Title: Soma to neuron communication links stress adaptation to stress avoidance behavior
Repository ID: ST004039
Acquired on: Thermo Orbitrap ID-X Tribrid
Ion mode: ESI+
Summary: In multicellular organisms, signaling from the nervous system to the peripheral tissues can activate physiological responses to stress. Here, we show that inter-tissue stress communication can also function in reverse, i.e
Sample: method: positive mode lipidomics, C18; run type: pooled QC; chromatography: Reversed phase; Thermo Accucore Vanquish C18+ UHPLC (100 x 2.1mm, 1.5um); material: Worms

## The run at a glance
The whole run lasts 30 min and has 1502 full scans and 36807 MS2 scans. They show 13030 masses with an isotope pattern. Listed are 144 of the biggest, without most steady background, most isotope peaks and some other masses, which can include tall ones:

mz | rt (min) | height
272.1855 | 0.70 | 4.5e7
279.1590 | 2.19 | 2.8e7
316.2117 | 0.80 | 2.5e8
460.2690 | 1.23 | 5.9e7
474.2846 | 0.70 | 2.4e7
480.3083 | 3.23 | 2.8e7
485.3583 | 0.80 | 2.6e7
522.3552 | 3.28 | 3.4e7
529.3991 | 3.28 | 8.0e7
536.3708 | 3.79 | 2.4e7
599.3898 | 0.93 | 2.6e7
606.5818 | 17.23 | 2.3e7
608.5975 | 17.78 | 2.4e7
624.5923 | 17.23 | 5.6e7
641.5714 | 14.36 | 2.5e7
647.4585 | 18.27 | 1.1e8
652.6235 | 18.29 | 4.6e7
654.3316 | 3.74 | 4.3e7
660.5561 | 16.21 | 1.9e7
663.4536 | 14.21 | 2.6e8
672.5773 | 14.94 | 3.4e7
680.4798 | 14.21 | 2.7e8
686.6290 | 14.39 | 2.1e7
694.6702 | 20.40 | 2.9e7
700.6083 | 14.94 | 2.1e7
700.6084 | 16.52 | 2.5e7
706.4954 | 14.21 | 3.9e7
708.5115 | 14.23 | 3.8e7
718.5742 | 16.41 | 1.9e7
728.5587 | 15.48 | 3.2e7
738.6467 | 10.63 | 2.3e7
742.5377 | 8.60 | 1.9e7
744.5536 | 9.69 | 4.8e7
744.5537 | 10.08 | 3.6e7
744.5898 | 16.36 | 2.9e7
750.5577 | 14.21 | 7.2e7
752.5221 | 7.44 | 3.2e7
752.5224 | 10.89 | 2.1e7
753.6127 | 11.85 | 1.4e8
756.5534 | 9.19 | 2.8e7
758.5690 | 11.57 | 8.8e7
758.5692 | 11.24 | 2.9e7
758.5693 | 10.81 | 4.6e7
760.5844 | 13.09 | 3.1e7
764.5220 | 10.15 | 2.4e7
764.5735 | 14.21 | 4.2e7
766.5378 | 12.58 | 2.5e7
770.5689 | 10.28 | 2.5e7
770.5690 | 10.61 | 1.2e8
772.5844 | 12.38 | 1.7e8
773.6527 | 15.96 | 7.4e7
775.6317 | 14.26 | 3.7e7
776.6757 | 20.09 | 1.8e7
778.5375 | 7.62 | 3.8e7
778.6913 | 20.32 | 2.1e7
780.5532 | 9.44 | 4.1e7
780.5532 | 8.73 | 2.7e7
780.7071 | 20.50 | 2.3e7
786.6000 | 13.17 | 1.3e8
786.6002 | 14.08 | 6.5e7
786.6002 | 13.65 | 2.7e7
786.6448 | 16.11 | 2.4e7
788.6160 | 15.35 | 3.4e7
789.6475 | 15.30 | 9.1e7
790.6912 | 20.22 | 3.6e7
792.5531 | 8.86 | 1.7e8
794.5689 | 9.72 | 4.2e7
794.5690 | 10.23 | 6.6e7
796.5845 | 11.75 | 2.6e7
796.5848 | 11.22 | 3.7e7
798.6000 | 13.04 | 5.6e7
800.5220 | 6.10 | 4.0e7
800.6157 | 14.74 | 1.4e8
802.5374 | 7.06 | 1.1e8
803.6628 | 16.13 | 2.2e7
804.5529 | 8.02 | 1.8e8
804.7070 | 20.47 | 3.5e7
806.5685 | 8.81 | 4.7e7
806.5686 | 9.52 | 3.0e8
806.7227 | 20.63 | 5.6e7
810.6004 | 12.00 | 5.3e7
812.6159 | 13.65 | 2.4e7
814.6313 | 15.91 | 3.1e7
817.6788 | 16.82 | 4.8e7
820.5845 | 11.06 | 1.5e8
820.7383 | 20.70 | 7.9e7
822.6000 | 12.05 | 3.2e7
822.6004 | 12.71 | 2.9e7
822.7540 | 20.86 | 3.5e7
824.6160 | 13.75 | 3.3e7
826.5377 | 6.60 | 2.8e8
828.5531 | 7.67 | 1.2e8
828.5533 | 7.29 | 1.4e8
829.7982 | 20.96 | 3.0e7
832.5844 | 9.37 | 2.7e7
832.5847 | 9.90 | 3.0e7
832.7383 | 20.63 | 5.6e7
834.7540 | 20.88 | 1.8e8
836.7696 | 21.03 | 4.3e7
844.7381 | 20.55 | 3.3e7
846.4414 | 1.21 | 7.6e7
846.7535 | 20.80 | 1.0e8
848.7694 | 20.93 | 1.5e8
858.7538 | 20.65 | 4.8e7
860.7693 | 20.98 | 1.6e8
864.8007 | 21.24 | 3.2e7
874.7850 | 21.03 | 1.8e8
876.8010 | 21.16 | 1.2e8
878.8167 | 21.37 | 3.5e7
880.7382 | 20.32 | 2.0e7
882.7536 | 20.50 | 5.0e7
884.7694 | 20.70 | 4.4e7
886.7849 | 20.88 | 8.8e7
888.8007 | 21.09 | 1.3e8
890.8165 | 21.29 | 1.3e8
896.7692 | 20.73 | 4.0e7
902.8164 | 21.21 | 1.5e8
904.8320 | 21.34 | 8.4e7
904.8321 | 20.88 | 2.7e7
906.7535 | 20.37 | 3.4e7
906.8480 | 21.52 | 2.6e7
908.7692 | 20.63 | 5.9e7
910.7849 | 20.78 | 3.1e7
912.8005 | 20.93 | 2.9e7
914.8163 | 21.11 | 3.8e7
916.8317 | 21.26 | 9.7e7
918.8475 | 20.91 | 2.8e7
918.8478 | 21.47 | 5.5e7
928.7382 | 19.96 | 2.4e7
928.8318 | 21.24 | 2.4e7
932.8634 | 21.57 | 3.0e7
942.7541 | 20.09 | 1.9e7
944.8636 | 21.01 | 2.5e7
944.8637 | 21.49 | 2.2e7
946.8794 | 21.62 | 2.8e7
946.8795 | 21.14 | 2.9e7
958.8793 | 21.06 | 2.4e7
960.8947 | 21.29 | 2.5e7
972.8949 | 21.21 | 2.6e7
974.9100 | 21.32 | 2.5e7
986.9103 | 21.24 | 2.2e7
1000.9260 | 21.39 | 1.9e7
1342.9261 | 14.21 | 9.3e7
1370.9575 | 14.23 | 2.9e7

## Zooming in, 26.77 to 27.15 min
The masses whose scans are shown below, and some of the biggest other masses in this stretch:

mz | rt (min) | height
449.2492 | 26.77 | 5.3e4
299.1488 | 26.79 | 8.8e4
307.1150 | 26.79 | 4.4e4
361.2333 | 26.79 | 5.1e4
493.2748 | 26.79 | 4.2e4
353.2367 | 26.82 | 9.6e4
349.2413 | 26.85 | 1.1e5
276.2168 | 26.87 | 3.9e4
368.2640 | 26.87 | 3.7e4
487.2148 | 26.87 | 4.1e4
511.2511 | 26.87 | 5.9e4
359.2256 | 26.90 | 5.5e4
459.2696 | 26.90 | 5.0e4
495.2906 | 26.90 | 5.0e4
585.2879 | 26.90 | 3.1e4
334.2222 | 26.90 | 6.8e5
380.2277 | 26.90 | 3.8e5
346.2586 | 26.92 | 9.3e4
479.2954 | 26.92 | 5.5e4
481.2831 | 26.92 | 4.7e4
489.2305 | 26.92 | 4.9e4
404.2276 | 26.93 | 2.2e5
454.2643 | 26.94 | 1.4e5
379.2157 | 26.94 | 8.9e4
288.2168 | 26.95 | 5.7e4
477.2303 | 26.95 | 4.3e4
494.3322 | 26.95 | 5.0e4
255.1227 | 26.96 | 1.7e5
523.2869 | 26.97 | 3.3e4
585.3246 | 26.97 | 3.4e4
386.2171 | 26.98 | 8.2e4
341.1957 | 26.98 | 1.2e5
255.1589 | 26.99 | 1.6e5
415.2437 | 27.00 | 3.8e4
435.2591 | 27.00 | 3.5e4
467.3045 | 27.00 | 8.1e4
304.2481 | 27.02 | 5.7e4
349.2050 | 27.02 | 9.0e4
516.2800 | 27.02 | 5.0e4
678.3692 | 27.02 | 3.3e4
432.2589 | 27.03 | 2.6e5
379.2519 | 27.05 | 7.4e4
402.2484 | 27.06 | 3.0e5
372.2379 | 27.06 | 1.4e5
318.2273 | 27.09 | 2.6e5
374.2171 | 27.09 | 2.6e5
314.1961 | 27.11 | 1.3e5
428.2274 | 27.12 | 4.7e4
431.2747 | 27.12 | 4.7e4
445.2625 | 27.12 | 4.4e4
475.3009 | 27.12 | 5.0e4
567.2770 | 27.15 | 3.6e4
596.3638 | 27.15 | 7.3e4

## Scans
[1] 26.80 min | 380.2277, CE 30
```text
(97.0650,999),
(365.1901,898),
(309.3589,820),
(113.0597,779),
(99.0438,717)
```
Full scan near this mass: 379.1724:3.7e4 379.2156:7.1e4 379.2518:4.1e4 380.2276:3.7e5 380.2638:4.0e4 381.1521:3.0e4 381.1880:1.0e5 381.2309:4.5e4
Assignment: Likely formula C17H30O8 ([M+NH4]+, ion C17H34NO8+). This scan alone may not settle the call. Confidence 0.90.
Peak formulas, by exact mass: 97.0650 C6H9O+; 99.0438 C5H7O2+; 113.0597 C6H9O2+

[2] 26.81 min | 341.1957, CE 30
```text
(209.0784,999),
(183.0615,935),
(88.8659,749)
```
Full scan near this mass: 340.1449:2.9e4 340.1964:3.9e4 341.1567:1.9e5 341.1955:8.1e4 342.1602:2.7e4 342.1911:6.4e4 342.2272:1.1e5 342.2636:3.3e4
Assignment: Ion formula probably C18H29O6+. This scan alone may not settle the call. Some main peaks are unassigned, so the spectrum may be mixed. The spectrum may be mixed.

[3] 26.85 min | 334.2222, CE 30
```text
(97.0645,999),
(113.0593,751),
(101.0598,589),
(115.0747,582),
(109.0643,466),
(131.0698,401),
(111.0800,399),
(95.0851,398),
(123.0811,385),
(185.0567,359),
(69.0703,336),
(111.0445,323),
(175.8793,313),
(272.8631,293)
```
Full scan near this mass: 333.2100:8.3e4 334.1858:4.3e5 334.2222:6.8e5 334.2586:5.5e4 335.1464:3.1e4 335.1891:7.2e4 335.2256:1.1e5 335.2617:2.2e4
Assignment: Likely formula C16H28O6 ([M+NH4]+, ion C16H32NO6+). Confidence 0.73.
Peak formulas, by exact mass: 69.0703 C5H9+; 95.0851 C7H11+; 97.0645 C6H9O+; 101.0598 C5H9O2+; 109.0643 C7H9O+; 111.0445 C6H7O2+; 111.0800 C7H11O+; 113.0593 C6H9O2+; 115.0747 C6H11O2+; 123.0811 C8H11O+; 131.0698 C6H11O3+

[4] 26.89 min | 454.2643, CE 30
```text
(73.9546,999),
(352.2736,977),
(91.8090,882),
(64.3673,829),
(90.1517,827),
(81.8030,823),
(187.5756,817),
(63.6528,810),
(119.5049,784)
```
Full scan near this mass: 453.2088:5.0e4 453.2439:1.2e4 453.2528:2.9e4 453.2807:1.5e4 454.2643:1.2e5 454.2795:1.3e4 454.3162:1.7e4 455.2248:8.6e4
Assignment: Ion formula probably C20H40NO10+. Another ion of the same compound would help confirm this. Some main peaks are unassigned, so the spectrum may be mixed.

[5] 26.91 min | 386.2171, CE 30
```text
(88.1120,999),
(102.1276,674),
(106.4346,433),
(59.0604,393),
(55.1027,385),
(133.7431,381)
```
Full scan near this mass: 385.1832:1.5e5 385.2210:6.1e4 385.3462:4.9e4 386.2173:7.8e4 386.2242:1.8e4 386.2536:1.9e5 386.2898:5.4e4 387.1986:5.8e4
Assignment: Ion formula probably C19H32NO7+. This scan alone may not settle the call. Confidence 0.86. The spectrum may be mixed.
Peak formulas, by exact mass: 88.1120 C5H14N+; 102.1276 C6H16N+

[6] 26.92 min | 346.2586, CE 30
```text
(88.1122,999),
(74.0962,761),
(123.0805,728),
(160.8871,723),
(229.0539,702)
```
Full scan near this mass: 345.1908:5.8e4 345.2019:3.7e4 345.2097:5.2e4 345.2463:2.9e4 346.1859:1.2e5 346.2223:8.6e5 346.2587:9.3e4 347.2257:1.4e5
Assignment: Ion formula probably C18H36NO5+. Confidence 0.74. The spectrum may be mixed.
Peak formulas, by exact mass: 74.0962 C4H12N+; 88.1122 C5H14N+; 123.0805 C8H11O+

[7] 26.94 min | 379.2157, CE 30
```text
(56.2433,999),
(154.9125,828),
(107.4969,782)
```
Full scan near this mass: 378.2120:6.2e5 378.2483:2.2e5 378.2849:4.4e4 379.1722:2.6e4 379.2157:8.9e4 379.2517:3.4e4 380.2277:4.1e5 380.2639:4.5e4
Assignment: Ion formula probably C17H32NO8+. The selected precursor is its M+1 isotope peak.

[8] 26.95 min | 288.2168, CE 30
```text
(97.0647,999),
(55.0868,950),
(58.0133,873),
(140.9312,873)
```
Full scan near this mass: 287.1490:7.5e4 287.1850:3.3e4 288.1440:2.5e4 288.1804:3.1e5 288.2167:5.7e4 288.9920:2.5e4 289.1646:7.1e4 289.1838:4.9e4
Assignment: Ion formula C15H30NO4+; adduct and structure open. Some main peaks are unassigned, so the spectrum may be mixed. The spectrum may be mixed.

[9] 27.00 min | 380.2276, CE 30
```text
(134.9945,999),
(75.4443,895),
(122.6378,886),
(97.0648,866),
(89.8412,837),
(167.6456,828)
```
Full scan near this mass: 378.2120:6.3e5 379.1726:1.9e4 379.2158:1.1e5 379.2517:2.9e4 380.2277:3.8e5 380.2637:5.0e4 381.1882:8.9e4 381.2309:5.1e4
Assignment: Ion formula C17H34NO8+; adduct and structure open. Another ion of the same compound would help confirm this. Some main peaks are unassigned, so the spectrum may be mixed.

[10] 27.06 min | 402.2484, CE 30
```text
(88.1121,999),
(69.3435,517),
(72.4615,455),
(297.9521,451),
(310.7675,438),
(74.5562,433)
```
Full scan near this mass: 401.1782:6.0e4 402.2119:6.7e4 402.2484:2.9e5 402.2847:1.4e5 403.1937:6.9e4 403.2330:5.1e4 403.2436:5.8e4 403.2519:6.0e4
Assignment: Ion formula probably C20H36NO7+. Another ion of the same compound would help confirm this. Some main peaks are unassigned, so the spectrum may be mixed.

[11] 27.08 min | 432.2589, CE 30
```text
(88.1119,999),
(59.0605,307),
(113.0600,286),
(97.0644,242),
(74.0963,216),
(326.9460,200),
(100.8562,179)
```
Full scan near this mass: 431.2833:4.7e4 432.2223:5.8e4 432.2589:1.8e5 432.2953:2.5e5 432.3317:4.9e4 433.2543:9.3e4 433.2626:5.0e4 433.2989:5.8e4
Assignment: Small ions: 113.0600 C6H9O2+, 97.0644 C6H9O+, 88.1119 C5H14N+, 74.0963 C4H12N+, 59.0605 C2H7N2+. No confident formula. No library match. The spectrum may be mixed.

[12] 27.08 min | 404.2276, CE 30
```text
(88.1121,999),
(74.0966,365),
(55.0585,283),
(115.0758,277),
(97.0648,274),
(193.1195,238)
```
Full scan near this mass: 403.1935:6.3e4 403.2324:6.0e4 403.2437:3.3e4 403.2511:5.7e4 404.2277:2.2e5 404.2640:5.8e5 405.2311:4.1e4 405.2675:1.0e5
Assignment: Ion formula probably C19H34NO8+. Another ion of the same compound would help confirm this. Confidence 0.84. The spectrum may be mixed.
Peak formulas, by exact mass: 74.0966 C4H12N+; 88.1121 C5H14N+; 97.0648 C6H9O+; 115.0758 C6H11O2+

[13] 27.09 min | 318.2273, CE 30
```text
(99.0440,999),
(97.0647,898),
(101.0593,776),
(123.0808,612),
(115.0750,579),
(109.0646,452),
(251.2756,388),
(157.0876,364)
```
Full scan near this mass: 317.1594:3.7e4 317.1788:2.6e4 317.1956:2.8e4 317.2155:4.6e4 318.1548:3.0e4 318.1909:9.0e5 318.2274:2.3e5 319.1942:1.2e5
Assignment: Ion formula probably C16H32NO5+. Confidence 0.83. The spectrum may be mixed.
Peak formulas, by exact mass: 97.0647 C6H9O+; 99.0440 C5H7O2+; 101.0593 C5H9O2+; 109.0646 C7H9O+; 115.0750 C6H11O2+; 123.0808 C8H11O+; 157.0876 C11H11N+•

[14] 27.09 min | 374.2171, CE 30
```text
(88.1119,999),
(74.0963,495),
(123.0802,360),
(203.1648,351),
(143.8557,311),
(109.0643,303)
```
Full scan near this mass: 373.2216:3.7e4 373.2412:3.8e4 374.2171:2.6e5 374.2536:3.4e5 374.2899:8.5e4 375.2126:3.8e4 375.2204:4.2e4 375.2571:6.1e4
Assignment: Ion formula probably C18H32NO7+. This scan alone may not settle the call. Confidence 0.83. The spectrum may be mixed.
Peak formulas, by exact mass: 74.0963 C4H12N+; 88.1119 C5H14N+; 109.0643 C7H9O+; 123.0802 C8H11O+

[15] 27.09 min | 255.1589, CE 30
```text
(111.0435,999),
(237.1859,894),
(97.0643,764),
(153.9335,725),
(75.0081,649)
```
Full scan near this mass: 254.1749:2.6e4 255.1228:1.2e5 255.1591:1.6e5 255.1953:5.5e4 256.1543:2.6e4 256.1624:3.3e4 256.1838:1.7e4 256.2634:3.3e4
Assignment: Ion formula C14H23O4+; adduct and structure open. This scan alone may not settle the call. Confidence 0.93. The spectrum may be mixed.
Peak formulas, by exact mass: 75.0081 C2H3O3+; 97.0643 C6H9O+; 111.0435 C6H7O2+

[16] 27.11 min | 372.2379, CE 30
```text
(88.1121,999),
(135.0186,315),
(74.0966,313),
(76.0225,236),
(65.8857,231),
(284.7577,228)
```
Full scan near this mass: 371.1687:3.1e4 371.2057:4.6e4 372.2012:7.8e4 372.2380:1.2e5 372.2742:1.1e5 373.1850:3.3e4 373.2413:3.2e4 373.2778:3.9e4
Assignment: Ion formula probably C19H34NO6+. This scan alone may not settle the call. Confidence 0.72. The spectrum may be mixed.
Peak formulas, by exact mass: 74.0966 C4H12N+; 88.1121 C5H14N+

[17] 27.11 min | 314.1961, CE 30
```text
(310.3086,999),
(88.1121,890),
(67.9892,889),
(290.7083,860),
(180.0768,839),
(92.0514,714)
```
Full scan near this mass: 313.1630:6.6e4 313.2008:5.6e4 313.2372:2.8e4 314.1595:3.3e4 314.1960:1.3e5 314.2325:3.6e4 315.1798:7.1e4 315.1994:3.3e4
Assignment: Ion formula probably C16H28NO5+. Another ion of the same compound would help confirm this.

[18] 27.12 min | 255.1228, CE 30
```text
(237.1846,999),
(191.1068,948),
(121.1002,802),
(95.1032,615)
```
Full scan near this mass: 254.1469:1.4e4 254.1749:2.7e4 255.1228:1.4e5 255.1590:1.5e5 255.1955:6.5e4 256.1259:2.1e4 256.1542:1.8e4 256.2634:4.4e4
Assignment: Ion formula probably C13H19O5+. Another ion of the same compound would help confirm this. Confidence 0.61. The spectrum may be mixed.
Peak formulas, by exact mass: 121.1002 C9H13+; 191.1068 C12H15O2+ (CH2O2 + H2O lost)

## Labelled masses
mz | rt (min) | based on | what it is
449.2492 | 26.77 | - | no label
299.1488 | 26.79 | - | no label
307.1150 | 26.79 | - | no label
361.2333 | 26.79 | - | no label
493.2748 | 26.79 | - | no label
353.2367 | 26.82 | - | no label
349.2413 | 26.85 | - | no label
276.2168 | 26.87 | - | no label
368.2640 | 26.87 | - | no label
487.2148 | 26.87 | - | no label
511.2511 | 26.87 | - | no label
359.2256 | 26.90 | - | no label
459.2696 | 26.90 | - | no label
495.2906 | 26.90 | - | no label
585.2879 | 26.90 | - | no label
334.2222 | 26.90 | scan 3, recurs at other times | probably C16H28O6 [M+NH4]+ (perhaps background, or a peak's tail)
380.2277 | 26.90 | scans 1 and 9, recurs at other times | probably C17H30O8 [M+NH4]+ (perhaps background, or a peak's tail)
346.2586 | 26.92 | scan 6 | tentatively C18H36NO5+ (the spectrum may be mixed)
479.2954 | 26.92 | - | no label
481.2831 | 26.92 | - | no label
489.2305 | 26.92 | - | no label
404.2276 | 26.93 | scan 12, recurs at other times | tentatively C19H34NO8+ (the spectrum may be mixed) (perhaps background, or a peak's tail)
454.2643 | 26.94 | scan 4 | tentatively C20H40NO10+ (the spectrum may be mixed)
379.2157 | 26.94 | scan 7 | perhaps an isotope peak of C17H32NO8+
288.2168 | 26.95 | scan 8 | probably C15H30NO4+ (the spectrum may be mixed)
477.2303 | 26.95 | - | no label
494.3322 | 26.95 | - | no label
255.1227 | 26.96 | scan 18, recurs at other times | tentatively C13H19O5+ (the spectrum may be mixed) (perhaps background, or a peak's tail)
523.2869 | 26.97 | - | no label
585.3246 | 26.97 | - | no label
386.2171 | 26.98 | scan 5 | tentatively C19H32NO7+ (the spectrum may be mixed)
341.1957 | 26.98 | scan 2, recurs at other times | tentatively C18H29O6+ (the spectrum may be mixed) (perhaps background, or a peak's tail)
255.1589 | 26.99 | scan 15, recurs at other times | probably C14H23O4+ (the spectrum may be mixed) (perhaps background, or a peak's tail)
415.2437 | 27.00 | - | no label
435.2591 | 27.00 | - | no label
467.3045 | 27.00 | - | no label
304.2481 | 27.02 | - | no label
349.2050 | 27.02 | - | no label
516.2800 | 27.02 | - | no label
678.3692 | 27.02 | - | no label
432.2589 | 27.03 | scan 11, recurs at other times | no label (perhaps background, or a peak's tail)
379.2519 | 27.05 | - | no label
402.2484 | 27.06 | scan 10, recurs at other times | tentatively C20H36NO7+ (the spectrum may be mixed) (perhaps background, or a peak's tail)
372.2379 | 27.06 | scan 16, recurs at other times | tentatively C19H34NO6+ (the spectrum may be mixed) (perhaps background, or a peak's tail)
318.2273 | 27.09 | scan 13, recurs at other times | tentatively C16H32NO5+ (the spectrum may be mixed) (perhaps background, or a peak's tail)
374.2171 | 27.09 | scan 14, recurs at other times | tentatively C18H32NO7+ (the spectrum may be mixed) (perhaps background, or a peak's tail)
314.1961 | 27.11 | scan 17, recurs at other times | tentatively C16H28NO5+ (perhaps background, or a peak's tail)
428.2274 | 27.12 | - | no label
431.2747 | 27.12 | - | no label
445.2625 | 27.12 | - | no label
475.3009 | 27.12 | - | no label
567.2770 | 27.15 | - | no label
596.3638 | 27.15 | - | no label